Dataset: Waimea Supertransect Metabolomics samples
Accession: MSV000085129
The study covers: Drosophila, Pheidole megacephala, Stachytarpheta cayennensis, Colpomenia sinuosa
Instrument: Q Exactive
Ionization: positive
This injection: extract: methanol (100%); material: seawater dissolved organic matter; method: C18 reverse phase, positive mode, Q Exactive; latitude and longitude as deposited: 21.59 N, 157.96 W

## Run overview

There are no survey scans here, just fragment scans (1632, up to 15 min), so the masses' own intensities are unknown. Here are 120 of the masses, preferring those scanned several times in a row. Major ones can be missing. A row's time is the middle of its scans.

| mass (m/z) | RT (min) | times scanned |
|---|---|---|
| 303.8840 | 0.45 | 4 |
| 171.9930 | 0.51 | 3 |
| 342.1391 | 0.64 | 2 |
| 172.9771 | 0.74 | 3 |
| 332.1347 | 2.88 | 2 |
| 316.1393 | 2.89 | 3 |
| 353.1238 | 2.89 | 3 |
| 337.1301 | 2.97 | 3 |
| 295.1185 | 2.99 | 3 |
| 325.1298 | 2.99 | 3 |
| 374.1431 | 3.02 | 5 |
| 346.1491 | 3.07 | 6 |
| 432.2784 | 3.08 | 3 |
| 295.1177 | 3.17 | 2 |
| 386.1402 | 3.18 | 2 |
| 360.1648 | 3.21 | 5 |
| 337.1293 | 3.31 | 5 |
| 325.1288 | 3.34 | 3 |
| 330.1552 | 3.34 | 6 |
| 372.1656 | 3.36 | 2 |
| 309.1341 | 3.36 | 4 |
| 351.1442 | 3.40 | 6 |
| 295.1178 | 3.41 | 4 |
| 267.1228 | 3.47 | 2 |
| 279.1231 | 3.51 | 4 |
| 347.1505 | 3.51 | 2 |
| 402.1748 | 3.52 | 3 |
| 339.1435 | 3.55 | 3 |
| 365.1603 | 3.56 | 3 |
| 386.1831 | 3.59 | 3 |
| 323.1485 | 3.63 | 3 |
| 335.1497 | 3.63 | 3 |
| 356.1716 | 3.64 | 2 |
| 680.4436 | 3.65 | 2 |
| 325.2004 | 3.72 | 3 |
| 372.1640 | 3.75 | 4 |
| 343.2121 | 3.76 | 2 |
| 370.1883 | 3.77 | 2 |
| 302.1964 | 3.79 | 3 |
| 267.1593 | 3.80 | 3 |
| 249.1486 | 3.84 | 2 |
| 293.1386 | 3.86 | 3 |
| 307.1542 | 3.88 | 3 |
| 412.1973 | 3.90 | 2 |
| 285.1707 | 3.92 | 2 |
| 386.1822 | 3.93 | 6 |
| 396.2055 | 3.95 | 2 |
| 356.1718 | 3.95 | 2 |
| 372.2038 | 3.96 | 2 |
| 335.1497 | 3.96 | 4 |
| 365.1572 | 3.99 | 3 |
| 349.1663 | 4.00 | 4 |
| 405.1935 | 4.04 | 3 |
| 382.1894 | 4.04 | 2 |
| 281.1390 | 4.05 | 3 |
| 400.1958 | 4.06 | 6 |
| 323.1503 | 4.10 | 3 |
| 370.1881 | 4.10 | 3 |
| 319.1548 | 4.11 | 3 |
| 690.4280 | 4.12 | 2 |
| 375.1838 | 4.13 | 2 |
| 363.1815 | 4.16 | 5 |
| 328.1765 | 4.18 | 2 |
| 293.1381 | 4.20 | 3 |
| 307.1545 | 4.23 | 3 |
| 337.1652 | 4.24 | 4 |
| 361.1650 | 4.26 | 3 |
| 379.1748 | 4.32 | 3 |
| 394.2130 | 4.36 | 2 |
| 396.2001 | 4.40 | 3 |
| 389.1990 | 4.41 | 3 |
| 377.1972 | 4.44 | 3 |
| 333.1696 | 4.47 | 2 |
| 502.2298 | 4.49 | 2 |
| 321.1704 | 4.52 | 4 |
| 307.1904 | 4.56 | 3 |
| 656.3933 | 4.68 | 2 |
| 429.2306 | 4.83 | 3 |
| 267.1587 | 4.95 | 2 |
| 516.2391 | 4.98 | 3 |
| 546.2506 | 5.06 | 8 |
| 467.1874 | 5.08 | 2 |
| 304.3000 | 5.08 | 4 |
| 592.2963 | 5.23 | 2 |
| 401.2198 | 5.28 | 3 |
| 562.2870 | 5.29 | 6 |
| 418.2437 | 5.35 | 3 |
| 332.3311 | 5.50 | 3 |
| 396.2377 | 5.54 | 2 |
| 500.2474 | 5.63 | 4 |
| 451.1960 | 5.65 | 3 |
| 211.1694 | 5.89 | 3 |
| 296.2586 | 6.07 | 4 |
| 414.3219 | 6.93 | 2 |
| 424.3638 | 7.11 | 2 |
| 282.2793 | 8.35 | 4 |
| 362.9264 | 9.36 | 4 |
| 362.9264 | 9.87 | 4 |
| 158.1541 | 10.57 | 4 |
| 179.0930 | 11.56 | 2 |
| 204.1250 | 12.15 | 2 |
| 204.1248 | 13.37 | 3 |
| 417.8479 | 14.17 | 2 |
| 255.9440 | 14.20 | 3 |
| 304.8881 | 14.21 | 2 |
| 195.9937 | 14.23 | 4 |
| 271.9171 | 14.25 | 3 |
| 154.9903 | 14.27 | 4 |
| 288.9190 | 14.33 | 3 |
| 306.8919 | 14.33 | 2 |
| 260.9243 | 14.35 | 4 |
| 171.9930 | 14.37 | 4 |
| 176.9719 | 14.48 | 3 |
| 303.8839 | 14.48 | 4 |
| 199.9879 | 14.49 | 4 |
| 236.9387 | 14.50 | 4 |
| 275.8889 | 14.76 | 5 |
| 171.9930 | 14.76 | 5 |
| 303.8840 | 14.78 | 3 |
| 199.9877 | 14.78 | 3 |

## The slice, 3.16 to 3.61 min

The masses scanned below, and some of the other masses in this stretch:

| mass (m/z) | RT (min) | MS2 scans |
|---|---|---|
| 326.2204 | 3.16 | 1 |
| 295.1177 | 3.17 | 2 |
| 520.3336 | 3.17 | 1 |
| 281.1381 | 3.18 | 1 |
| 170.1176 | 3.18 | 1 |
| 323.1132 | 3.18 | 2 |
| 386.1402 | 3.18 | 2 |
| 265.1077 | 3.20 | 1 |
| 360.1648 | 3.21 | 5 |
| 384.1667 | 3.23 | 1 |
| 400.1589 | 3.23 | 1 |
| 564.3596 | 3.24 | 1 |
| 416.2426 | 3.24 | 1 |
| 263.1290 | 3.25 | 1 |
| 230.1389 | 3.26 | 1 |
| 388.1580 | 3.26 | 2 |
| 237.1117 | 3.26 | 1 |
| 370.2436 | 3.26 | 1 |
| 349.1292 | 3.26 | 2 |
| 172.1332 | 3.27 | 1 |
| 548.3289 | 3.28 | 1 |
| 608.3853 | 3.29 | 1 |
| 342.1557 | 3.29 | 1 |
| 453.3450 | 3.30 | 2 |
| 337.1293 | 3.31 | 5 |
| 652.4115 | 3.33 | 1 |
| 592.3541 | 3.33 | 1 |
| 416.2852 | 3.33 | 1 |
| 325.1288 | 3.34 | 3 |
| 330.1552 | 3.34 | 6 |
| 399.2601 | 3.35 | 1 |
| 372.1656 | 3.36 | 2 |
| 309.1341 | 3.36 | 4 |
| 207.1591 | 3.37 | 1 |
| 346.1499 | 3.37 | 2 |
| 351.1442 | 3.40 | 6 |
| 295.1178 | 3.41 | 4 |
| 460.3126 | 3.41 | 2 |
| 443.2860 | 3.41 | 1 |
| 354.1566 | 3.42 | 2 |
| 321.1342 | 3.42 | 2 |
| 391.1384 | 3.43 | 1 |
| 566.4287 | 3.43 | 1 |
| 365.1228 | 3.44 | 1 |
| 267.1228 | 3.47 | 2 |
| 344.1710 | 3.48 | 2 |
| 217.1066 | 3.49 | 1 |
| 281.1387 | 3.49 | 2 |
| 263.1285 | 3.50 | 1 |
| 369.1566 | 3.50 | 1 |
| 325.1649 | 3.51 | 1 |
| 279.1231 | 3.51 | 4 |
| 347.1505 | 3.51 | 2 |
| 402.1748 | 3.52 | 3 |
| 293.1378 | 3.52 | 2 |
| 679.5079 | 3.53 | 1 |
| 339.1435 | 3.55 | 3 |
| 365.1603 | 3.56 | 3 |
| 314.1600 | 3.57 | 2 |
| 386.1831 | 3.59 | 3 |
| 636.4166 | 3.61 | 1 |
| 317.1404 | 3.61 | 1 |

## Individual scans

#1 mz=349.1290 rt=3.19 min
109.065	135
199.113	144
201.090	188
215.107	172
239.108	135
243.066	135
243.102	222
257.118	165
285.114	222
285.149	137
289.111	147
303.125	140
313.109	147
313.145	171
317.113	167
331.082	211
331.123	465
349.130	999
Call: Best ion formula, uncertain: C18H21O7+.
Peaks: 349.130 C18H21O7+ precursor; 313.109 C18H17O5+; 303.125 C17H19O5+; 285.114 C17H17O4+; 257.118 C16H17O3+; 243.102 C15H15O3+; 243.066 C14H11O4+; 239.108 C16H15O2+; 215.107 C14H15O2+; 199.113 C14H15O+; 109.065 C7H9O+

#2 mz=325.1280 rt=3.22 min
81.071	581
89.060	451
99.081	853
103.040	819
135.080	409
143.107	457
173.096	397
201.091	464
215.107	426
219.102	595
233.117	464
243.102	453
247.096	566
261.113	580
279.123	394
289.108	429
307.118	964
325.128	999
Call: Best ion formula, uncertain: C16H21O7+. This scan alone may not settle the call.
Peaks: 325.128 C16H21O7+ precursor; 307.118 C16H19O6+; 289.108 C16H17O5+; 279.123 C15H19O5+; 261.113 C15H17O4+; 243.102 C15H15O3+; 233.117 C14H17O3+; 219.102 C13H15O3+; 215.107 C14H15O2+; 201.091 C13H13O2+; 173.096 C12H13O+; 143.107 C8H15O2+; 135.080 C9H11O+; 103.040 C4H7O3+; 99.081 C6H11O+; 89.060 C4H9O2+; 81.071 C6H9+

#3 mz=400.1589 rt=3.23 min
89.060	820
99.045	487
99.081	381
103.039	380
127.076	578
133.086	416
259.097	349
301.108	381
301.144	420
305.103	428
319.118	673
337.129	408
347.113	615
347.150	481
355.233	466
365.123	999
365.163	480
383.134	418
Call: Likely formula C18H22O9 ([M+NH4]+, ion C18H26NO9+).
Peaks: 383.134 C18H23O9+; 365.123 C18H21O8+; 347.113 C18H19O7+; 337.129 C17H21O7+; 319.118 C17H19O6+; 305.103 C16H17O6+; 301.108 C17H17O5+; 259.097 C15H15O4+; 133.086 C6H13O3+; 127.076 C7H11O2+; 103.039 C4H7O3+; 99.081 C6H11O+; 99.045 C5H7O2+; 89.060 C4H9O2+

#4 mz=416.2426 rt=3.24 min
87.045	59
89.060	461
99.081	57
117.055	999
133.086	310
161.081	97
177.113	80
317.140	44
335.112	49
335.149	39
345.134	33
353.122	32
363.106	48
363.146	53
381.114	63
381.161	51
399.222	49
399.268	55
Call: Low-mass fragments fit 117.055 C5H9O3+, 99.081 C6H11O+, 89.060 C4H9O2+, 87.045 C4H7O2+. Often a marker: 89.060 (polyethylene glycol unit); isomers are possible. Ranked ion formulas (unconfirmed): C24H34NO5+ 0.42. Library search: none.

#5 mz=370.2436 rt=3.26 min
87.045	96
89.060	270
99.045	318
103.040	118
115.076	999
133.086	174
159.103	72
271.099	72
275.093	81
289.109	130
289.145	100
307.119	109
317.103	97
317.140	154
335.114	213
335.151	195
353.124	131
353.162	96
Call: Likely formula C16H32O8 ([M+NH4]+, ion C16H36NO8+).
Peaks: 159.103 C8H15O3+; 133.086 C6H13O3+; 115.076 C6H11O2+; 103.040 C4H7O3+; 99.045 C5H7O2+; 89.060 C4H9O2+; 87.045 C4H7O2+

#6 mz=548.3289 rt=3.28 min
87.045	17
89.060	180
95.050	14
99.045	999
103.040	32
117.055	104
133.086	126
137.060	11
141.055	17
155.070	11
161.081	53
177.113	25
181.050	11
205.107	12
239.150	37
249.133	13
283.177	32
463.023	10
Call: Likely formula C23H46O13 ([M+NH4]+, ion C23H50NO13+).
Candidates for C23H46O13 [M+NH4]+, with the chance of each: O=C(O)CCOCCOCCOCCOCCOCCOCCOCCOCCOCCOCCO: 13%; O=C(CCOCCOCCOCCOCCOCCOCCOCCOCCOCCO)OCCO (in silico): 8%; other: 79%
Peaks: 161.081 C7H13O4+; 133.086 C6H13O3+; 117.055 C5H9O3+; 99.045 C5H7O2+; 89.060 C4H9O2+

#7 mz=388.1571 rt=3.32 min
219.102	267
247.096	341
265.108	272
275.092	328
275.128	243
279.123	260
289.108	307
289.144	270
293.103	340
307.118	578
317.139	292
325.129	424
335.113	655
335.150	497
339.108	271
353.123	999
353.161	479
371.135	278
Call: Formula: undetermined. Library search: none.

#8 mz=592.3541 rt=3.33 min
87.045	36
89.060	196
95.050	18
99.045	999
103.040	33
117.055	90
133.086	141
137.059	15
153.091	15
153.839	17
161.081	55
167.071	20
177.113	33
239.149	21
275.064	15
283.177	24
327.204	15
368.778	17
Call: Likely formula C25H50O14 ([M+NH4]+, ion C25H54NO14+). Class: Carboxylic acids and derivatives.
Candidates for C25H50O14 [M+NH4]+, with the chance of each: O=C(O)CCOCCOCCOCCOCCOCCOCCOCCOCCOCCOCCOCCO: 9%; COC(=O)COCCOCCOCCOCCOCCOCCOCCOCCOCCOCCOCCO: 4%; O=C(CCOCCOCCOCCOCCOCCOCCO)OCCOCCOCCOCCOCCO (in silico): 3%; other: 84%
Peaks: 161.081 C7H13O4+; 133.086 C6H13O3+; 117.055 C5H9O3+; 99.045 C5H7O2+; 89.060 C4H9O2+

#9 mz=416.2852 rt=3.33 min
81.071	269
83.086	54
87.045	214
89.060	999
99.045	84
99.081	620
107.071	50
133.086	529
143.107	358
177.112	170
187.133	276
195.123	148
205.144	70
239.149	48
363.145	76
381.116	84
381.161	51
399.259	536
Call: Likely formula C18H38O9 ([M+NH4]+, ion C18H42NO9+). Class: Organooxygen compounds.
Peaks: 399.259 C18H39O9+; 239.149 C10H23O6+; 205.144 C10H21O4+; 195.123 C8H19O5+; 187.133 C10H19O3+; 177.112 C8H17O4+; 143.107 C8H15O2+; 133.086 C6H13O3+; 107.071 C4H11O3+; 99.081 C6H11O+; 99.045 C5H7O2+; 89.060 C4H9O2+; 87.045 C4H7O2+; 83.086 C6H11+; 81.071 C6H9+

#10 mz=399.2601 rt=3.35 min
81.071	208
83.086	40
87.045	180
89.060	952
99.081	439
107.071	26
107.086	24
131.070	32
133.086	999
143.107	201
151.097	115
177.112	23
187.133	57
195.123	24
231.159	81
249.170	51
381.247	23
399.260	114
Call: Comes out with scan 9, and the two masses fit one molecule, C18H38O9, as [M+NH4]+ there and [M+H]+ here. So this ion is probably C18H39O9+.
Candidates for C18H38O9 [M+H]+, with the chance of each: CCC(CO)(COCCOCCOCCO)COCCOCCOCCO (in silico): 8%; CCC(COCCOCCO)(COCCOCCO)COCCOCCO: 5%; other: 87%
Peaks: 399.260 C18H39O9+ precursor; 249.170 C12H25O5+; 187.133 C10H19O3+; 151.097 C6H15O4+; 143.107 C8H15O2+; 133.086 C6H13O3+; 99.081 C6H11O+; 89.060 C4H9O2+; 87.045 C4H7O2+; 83.086 C6H11+; 81.071 C6H9+

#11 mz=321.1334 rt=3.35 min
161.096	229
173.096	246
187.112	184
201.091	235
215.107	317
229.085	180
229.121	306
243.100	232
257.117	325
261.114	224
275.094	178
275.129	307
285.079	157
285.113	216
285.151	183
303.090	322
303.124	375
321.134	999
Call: Likely formula C17H20O6 ([M+H]+, ion C17H21O6+).
Peaks: 321.134 C17H21O6+ precursor; 303.124 C17H19O5+; 285.113 C17H17O4+; 275.129 C16H19O4+; 275.094 C15H15O5+; 261.114 C15H17O4+; 215.107 C14H15O2+; 201.091 C13H13O2+; 187.112 C13H15O+; 173.096 C12H13O+; 161.096 C11H13O+

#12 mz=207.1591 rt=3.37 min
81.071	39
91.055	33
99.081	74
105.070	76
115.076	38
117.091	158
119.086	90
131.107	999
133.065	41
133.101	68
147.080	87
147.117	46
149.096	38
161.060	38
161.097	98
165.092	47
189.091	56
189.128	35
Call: Likely formula C10H22O4 ([M+H]+, ion C10H23O4+). Class: Organooxygen compounds.
Peaks: 131.107 C7H15O2+; 119.086 C9H11+; 117.091 C6H13O2+; 105.070 C8H9+; 99.081 C6H11O+

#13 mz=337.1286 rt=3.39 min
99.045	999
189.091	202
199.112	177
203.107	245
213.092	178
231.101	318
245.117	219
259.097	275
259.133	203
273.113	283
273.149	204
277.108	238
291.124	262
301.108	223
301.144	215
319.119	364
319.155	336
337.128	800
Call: The ion is C17H21O7+. This scan alone may not settle the call.
Peaks: 337.128 C17H21O7+ precursor; 319.119 C17H19O6+; 301.108 C17H17O5+; 291.124 C16H19O5+; 277.108 C15H17O5+; 273.113 C16H17O4+; 259.133 C16H19O3+; 259.097 C15H15O4+; 245.117 C15H17O3+; 213.092 C14H13O2+; 203.107 C13H15O2+; 199.112 C14H15O+; 189.091 C12H13O2+; 99.045 C5H7O2+

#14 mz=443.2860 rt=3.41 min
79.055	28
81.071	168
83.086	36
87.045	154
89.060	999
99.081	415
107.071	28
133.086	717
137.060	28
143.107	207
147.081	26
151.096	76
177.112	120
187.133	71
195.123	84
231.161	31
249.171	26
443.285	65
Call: Likely formula C20H42O10 ([M+H]+, ion C20H43O10+). Class: Organooxygen compounds.
Candidates for C20H42O10 [M+H]+, with the chance of each: CCC(CO)(COCCOCCOCCO)COCCOCCOCCOCCO (in silico): 8%; CCC(COCCOCCO)(COCCOCCO)COCCOCCOCCO: 7%; CCC(O)COCCOCCOCCOCCOCCOCCOCCOCCO: 4%; OCCOCCOCCOCCOCCCCC(O)COCCOCCOCCO (in silico): 3%; other: 78%
Peaks: 443.285 C20H43O10+ precursor; 195.123 C8H19O5+; 187.133 C10H19O3+; 177.112 C8H17O4+; 151.096 C6H15O4+; 143.107 C8H15O2+; 133.086 C6H13O3+; 99.081 C6H11O+; 89.060 C4H9O2+; 87.045 C4H7O2+; 81.071 C6H9+

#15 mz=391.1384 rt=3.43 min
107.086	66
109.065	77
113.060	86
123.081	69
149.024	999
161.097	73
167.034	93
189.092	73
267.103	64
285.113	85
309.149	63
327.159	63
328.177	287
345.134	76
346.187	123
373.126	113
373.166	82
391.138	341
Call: The ion is C20H23O8+.
Candidates for C20H22O8 [M+H]+, with the chance of each: Cordyanhydride A, CCC=CC1=C(CC(CC)CC2=C(CCC(=O)O)C(=O)OC2=O)C(=O)OC1=O: 14%; other: 86%
Peaks: 391.138 C20H23O8+ precursor; 345.134 C19H21O6+; 285.113 C17H17O4+; 267.103 C17H15O3+; 189.092 C12H13O2+; 167.034 C8H7O4+; 161.097 C11H13O+; 149.024 C8H5O3+; 123.081 C8H11O+; 113.060 C6H9O2+; 109.065 C7H9O+; 107.086 C8H11+

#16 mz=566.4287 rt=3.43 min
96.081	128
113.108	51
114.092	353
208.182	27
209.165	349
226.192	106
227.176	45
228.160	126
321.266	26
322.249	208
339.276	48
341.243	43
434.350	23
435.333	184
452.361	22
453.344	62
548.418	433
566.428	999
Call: Tentatively O=C1CCCCCNC(=O)CCCCCNC(=O)CCCCCNC(=O)CCCCCNC(=O)CCCCCN1 (C30H55N5O5, [M+H]+).
Candidates for C30H55N5O5 [M+H]+, with the chance of each: O=C1CCCCCNC(=O)CCCCCNC(=O)CCCCCNC(=O)CCCCCNC(=O)CCCCCN1: 58%; other: 42%
Peaks: 566.428 C30H56N5O5+ precursor; 548.418 C30H54N5O4+; 453.344 C24H45N4O4+; 452.361 C24H46N5O3+; 435.333 C24H43N4O3+; 434.350 C24H44N5O2+; 339.276 C18H35N4O2+; 322.249 C18H32N3O2+; 228.160 C12H22NO3+; 227.176 C12H23N2O2+; 226.192 C12H24N3O+; 209.165 C12H21N2O+; 208.182 C12H22N3+; 114.092 C6H12NO+; 113.108 C6H13N2+; 96.081 C6H10N+

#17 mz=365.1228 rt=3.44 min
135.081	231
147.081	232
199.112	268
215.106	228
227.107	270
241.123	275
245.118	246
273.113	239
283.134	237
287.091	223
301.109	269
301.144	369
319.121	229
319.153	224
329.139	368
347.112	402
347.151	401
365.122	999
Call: Likely formula C16H22O8 ([M+Na]+, ion C16H22NaO8+). This ion alone may not settle the call.
Peaks: 365.122 C16H22NaO8+ precursor; 347.112 C16H20NaO7+; 287.091 C14H16NaO5+; 273.113 C16H17O4+; 245.118 C15H17O3+; 227.107 C15H15O2+; 215.106 C12H16NaO2+; 199.112 C14H15O+; 147.081 C10H11O+; 135.081 C9H11O+

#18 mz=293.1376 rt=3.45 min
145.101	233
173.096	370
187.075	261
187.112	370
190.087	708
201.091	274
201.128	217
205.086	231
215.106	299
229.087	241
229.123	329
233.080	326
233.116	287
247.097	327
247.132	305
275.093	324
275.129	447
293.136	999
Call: The ion is C16H21O5+. This scan alone may not settle the call.
Peaks: 293.136 C16H21O5+ precursor; 275.129 C16H19O4+; 247.097 C14H15O4+; 229.123 C15H17O2+; 229.087 C14H13O3+; 201.128 C14H17O+; 201.091 C13H13O2+; 187.112 C13H15O+; 187.075 C12H11O2+; 173.096 C12H13O+; 145.101 C11H13+

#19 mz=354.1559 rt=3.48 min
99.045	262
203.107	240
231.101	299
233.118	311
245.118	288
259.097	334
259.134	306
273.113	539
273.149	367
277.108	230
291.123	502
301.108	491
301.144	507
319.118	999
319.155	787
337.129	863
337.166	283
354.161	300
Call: Likely formula C17H20O7 ([M+NH4]+, ion C17H24NO7+).
Peaks: 337.129 C17H21O7+; 319.118 C17H19O6+; 301.108 C17H17O5+; 291.123 C16H19O5+; 277.108 C15H17O5+; 273.113 C16H17O4+; 259.134 C16H19O3+; 259.097 C15H15O4+; 245.118 C15H17O3+; 233.118 C14H17O3+; 231.101 C14H15O3+; 203.107 C13H15O2+; 99.045 C5H7O2+

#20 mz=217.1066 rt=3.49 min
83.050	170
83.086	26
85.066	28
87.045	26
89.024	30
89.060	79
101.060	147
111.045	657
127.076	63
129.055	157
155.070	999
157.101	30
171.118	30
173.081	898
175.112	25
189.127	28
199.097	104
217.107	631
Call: Tentatively Lactone G (AA-DEG), O=C1CCCCC(=O)OCCOCCO1 (C10H16O5, [M+H]+).
Candidates for C10H16O5 [M+H]+, with the chance of each: Lactone G (AA-DEG), O=C1CCCCC(=O)OCCOCCO1: 62%; other: 38%
Peaks: 217.107 C10H17O5+ precursor; 199.097 C10H15O4+; 173.081 C8H13O4+; 155.070 C8H11O3+; 129.055 C6H9O3+; 127.076 C7H11O2+; 111.045 C6H7O2+; 101.060 C5H9O2+; 89.060 C4H9O2+; 83.050 C5H7O+

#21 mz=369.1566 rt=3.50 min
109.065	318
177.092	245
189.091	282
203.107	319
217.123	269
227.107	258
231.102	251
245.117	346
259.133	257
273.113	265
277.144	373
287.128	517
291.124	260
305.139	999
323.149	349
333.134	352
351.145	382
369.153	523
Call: Ranked ion formulas (unconfirmed): C18H25O8+ 0.55. Top candidate: [M+H]+ of C18H24O8. If C18H25O8+: assigned ions: 351.145 C18H23O7+, 333.134 C18H21O6+, 305.139 C17H21O5+, 291.124 C16H19O5+, 287.128 C17H19O4+, 277.144 C16H21O4+, 273.113 C16H17O4+, 259.133 C16H19O3+, 245.117 C15H17O3+, 231.102 C14H15O3+, 227.107 C15H15O2+, 217.123 C14H17O2+, 203.107 C13H15O2+, 189.091 C12H13O2+, 177.092 C11H13O2+, 109.065 C7H9O+. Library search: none.

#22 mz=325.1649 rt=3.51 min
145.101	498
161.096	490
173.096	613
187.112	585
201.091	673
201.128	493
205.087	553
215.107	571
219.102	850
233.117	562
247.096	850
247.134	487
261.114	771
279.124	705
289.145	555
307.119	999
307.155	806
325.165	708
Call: The ion is C17H25O6+.
Peaks: 325.165 C17H25O6+ precursor; 307.155 C17H23O5+; 289.145 C17H21O4+; 279.124 C15H19O5+; 261.114 C15H17O4+; 247.134 C15H19O3+; 233.117 C14H17O3+; 219.102 C13H15O3+; 215.107 C14H15O2+; 205.087 C12H13O3+; 201.128 C14H17O+; 187.112 C13H15O+; 173.096 C12H13O+; 161.096 C11H13O+; 145.101 C11H13+

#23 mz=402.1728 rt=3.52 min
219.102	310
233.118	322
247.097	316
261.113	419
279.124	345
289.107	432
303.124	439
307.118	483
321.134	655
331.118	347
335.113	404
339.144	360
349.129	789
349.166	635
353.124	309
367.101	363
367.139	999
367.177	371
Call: Probably not a sample metabolite as such: calcium adduct ion, CaC16H32N3O4S+.

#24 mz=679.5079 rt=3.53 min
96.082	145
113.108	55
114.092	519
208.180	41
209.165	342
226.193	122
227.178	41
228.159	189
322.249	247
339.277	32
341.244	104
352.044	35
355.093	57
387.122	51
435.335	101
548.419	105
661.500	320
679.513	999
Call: Best ion formula, uncertain: C36H67N6O6+. This scan alone may not settle the call.
Peaks: 679.513 C36H67N6O6+ precursor; 548.419 C30H54N5O4+; 435.335 C24H43N4O3+; 341.244 C18H33N2O4+; 339.277 C18H35N4O2+; 228.159 C12H22NO3+; 226.193 C12H24N3O+; 209.165 C12H21N2O+; 114.092 C6H12NO+; 113.108 C6H13N2+; 96.082 C6H10N+

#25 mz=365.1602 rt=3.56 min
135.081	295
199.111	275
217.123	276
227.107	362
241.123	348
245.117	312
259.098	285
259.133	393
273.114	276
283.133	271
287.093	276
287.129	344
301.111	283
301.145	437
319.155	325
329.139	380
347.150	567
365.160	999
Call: Likely formula C19H24O7 ([M+H]+, ion C19H25O7+).
Peaks: 365.160 C19H25O7+ precursor; 347.150 C19H23O6+; 329.139 C19H21O5+; 319.155 C18H23O5+; 301.145 C18H21O4+; 287.129 C17H19O4+; 287.093 C16H15O5+; 283.133 C18H19O3+; 273.114 C16H17O4+; 259.133 C16H19O3+; 259.098 C15H15O4+; 241.123 C16H17O2+; 227.107 C15H15O2+; 217.123 C14H17O2+; 135.081 C9H11O+

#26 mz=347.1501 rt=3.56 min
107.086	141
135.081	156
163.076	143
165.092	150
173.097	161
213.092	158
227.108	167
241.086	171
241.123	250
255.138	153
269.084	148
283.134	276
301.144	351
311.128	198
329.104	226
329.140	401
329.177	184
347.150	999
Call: Appears at about the same time as scan 25, and the two masses fit one molecule, C19H24O7, as [M+H]+ there and [M+H-H2O]+ here. The ion is then C19H23O6+.
Peaks: 347.150 C19H23O6+ precursor; 329.140 C19H21O5+; 311.128 C19H19O4+; 301.144 C18H21O4+; 283.134 C18H19O3+; 255.138 C17H19O2+; 241.123 C16H17O2+; 227.108 C15H15O2+; 213.092 C14H13O2+; 173.097 C12H13O+; 165.092 C10H13O2+; 163.076 C10H11O2+; 135.081 C9H11O+; 107.086 C8H11+

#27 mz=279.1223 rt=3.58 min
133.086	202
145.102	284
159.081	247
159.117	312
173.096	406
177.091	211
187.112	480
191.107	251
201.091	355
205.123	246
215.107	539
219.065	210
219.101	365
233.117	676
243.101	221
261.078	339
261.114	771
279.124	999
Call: The ion is C15H19O5+. This scan alone may not settle the call.
Peaks: 279.124 C15H19O5+ precursor; 261.114 C15H17O4+; 233.117 C14H17O3+; 219.065 C12H11O4+; 215.107 C14H15O2+; 205.123 C13H17O2+; 201.091 C13H13O2+; 191.107 C12H15O2+; 187.112 C13H15O+; 177.091 C11H13O2+; 173.096 C12H13O+; 159.117 C12H15+; 159.081 C11H11O+; 145.102 C11H13+; 133.086 C6H13O3+

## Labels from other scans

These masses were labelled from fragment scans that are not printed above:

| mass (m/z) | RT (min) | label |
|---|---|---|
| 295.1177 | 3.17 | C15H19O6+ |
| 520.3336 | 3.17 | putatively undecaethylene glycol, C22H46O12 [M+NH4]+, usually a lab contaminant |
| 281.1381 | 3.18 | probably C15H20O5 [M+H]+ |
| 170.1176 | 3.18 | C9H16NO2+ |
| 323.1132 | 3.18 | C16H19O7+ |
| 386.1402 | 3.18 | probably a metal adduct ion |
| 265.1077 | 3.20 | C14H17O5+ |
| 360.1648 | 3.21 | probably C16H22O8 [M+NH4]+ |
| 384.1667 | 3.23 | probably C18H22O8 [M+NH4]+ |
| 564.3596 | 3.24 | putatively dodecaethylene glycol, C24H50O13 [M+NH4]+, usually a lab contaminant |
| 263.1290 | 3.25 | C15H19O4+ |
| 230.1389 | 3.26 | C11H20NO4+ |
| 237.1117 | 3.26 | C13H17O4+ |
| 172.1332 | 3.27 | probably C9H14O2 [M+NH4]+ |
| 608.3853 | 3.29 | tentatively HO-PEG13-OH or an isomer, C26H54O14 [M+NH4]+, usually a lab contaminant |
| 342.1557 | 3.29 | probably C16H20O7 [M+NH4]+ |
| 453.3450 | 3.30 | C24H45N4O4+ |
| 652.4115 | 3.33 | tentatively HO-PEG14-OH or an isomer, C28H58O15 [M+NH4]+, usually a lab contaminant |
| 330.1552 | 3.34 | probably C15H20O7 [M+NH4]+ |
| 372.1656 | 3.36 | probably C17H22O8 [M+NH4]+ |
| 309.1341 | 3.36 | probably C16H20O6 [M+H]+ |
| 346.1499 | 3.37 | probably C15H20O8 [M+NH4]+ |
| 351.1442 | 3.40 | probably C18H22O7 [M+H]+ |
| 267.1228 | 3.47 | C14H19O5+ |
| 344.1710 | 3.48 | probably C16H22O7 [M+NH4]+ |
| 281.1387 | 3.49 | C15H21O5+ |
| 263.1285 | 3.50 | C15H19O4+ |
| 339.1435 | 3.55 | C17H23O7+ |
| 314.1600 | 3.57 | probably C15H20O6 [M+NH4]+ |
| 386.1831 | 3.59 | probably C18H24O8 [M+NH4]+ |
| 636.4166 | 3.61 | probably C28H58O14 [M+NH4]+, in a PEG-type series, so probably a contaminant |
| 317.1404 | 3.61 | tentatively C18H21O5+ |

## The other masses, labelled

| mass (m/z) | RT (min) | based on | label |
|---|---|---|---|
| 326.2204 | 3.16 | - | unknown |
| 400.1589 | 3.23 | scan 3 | probably C18H22O9 [M+NH4]+ |
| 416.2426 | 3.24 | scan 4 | unknown |
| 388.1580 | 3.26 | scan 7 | unknown |
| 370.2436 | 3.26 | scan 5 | probably C16H32O8 [M+NH4]+ |
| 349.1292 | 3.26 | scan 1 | tentatively C18H21O7+ |
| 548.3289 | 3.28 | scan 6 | probably C23H46O13 [M+NH4]+, in a PEG-type series, so probably a contaminant |
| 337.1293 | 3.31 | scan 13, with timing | probably [M+H-H2O]+ of the molecule that gives 372.1656 (C17H22O8) |
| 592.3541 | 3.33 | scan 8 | probably C25H50O14 [M+NH4]+, in a PEG-type series, so probably a contaminant |
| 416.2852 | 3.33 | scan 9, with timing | probably [M+NH4]+ of the molecule that gives 399.2601 (C18H38O9), in a PEG-type series, so probably a contaminant |
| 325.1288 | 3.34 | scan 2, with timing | probably [M+H]+ of the molecule that gives 342.1557 (C16H20O7) |
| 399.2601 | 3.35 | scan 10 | probably C18H38O9 [M+H]+, in a PEG-type series, so probably a contaminant |
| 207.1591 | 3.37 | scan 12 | probably C10H22O4 [M+H]+ |
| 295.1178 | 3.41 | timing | probably [M+H-H2O]+ of the molecule that gives 330.1552 (C15H20O7) |
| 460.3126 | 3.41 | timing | probably [M+NH4]+ of the molecule that gives 443.2860 (C20H42O10), in a PEG-type series, so probably a contaminant |
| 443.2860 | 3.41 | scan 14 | probably C20H42O10 [M+H]+, in a PEG-type series, so probably a contaminant |
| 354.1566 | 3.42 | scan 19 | probably C17H20O7 [M+NH4]+ |
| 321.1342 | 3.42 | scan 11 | probably C17H20O6 [M+H]+ |
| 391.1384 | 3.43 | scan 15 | C20H23O8+ |
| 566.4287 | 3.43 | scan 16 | tentatively O=C1CCCCCNC(=O)CCCCCNC(=O)CCCCCNC(=O)CCCCCNC(=O)CCCCCN1, C30H55N5O5 [M+H]+, usually a lab contaminant |
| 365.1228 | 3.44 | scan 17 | probably C16H22O8 [M+Na]+ |
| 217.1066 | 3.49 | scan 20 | tentatively Lactone G (AA-DEG), C10H16O5 [M+H]+, usually a lab contaminant |
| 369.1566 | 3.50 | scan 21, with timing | probably [M+H]+ of the molecule that gives 386.1831 (C18H24O8) |
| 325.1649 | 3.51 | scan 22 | C17H25O6+ |
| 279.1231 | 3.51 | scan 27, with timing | probably [M+H-H2O]+ of the molecule that gives 314.1600 (C15H20O6) |
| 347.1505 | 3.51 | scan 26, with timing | probably [M+H-H2O]+ of the molecule that gives 365.1603 (C19H24O7) |
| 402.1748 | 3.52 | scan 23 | probably a calcium adduct ion |
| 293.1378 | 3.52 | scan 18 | probably C16H21O5+ |
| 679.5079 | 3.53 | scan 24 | tentatively C36H67N6O6+ |
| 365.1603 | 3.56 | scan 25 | probably C19H24O7 [M+H]+ |

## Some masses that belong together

- At 3.29 min, 2 masses probably come from one molecule, C16H20O7: 342.1557 [M+NH4]+ and 325.1288 [M+H]+.
- At 3.34 min, 2 masses probably come from one molecule, C15H20O7: 330.1552 [M+NH4]+ and 295.1178 [M+H-H2O]+.
- At 3.35 min, 2 masses probably come from one molecule, C18H38O9, in a PEG-type series, so probably a contaminant: 399.2601 [M+H]+ and 416.2852 [M+NH4]+.
- At 3.36 min, 2 masses probably come from one molecule, C17H22O8: 372.1656 [M+NH4]+ and 337.1293 [M+H-H2O]+.
- At 3.41 min, 2 masses probably come from one molecule, C20H42O10, in a PEG-type series, so probably a contaminant: 443.2860 [M+H]+ and 460.3126 [M+NH4]+.
- At 3.56 min, 2 masses probably come from one molecule, C19H24O7: 365.1603 [M+H]+ and 347.1505 [M+H-H2O]+.
- At 3.57 min, 2 masses probably come from one molecule, C15H20O6: 314.1600 [M+NH4]+ and 279.1231 [M+H-H2O]+.
- At 3.59 min, 2 masses probably come from one molecule, C18H24O8: 386.1831 [M+NH4]+ and 369.1566 [M+H]+.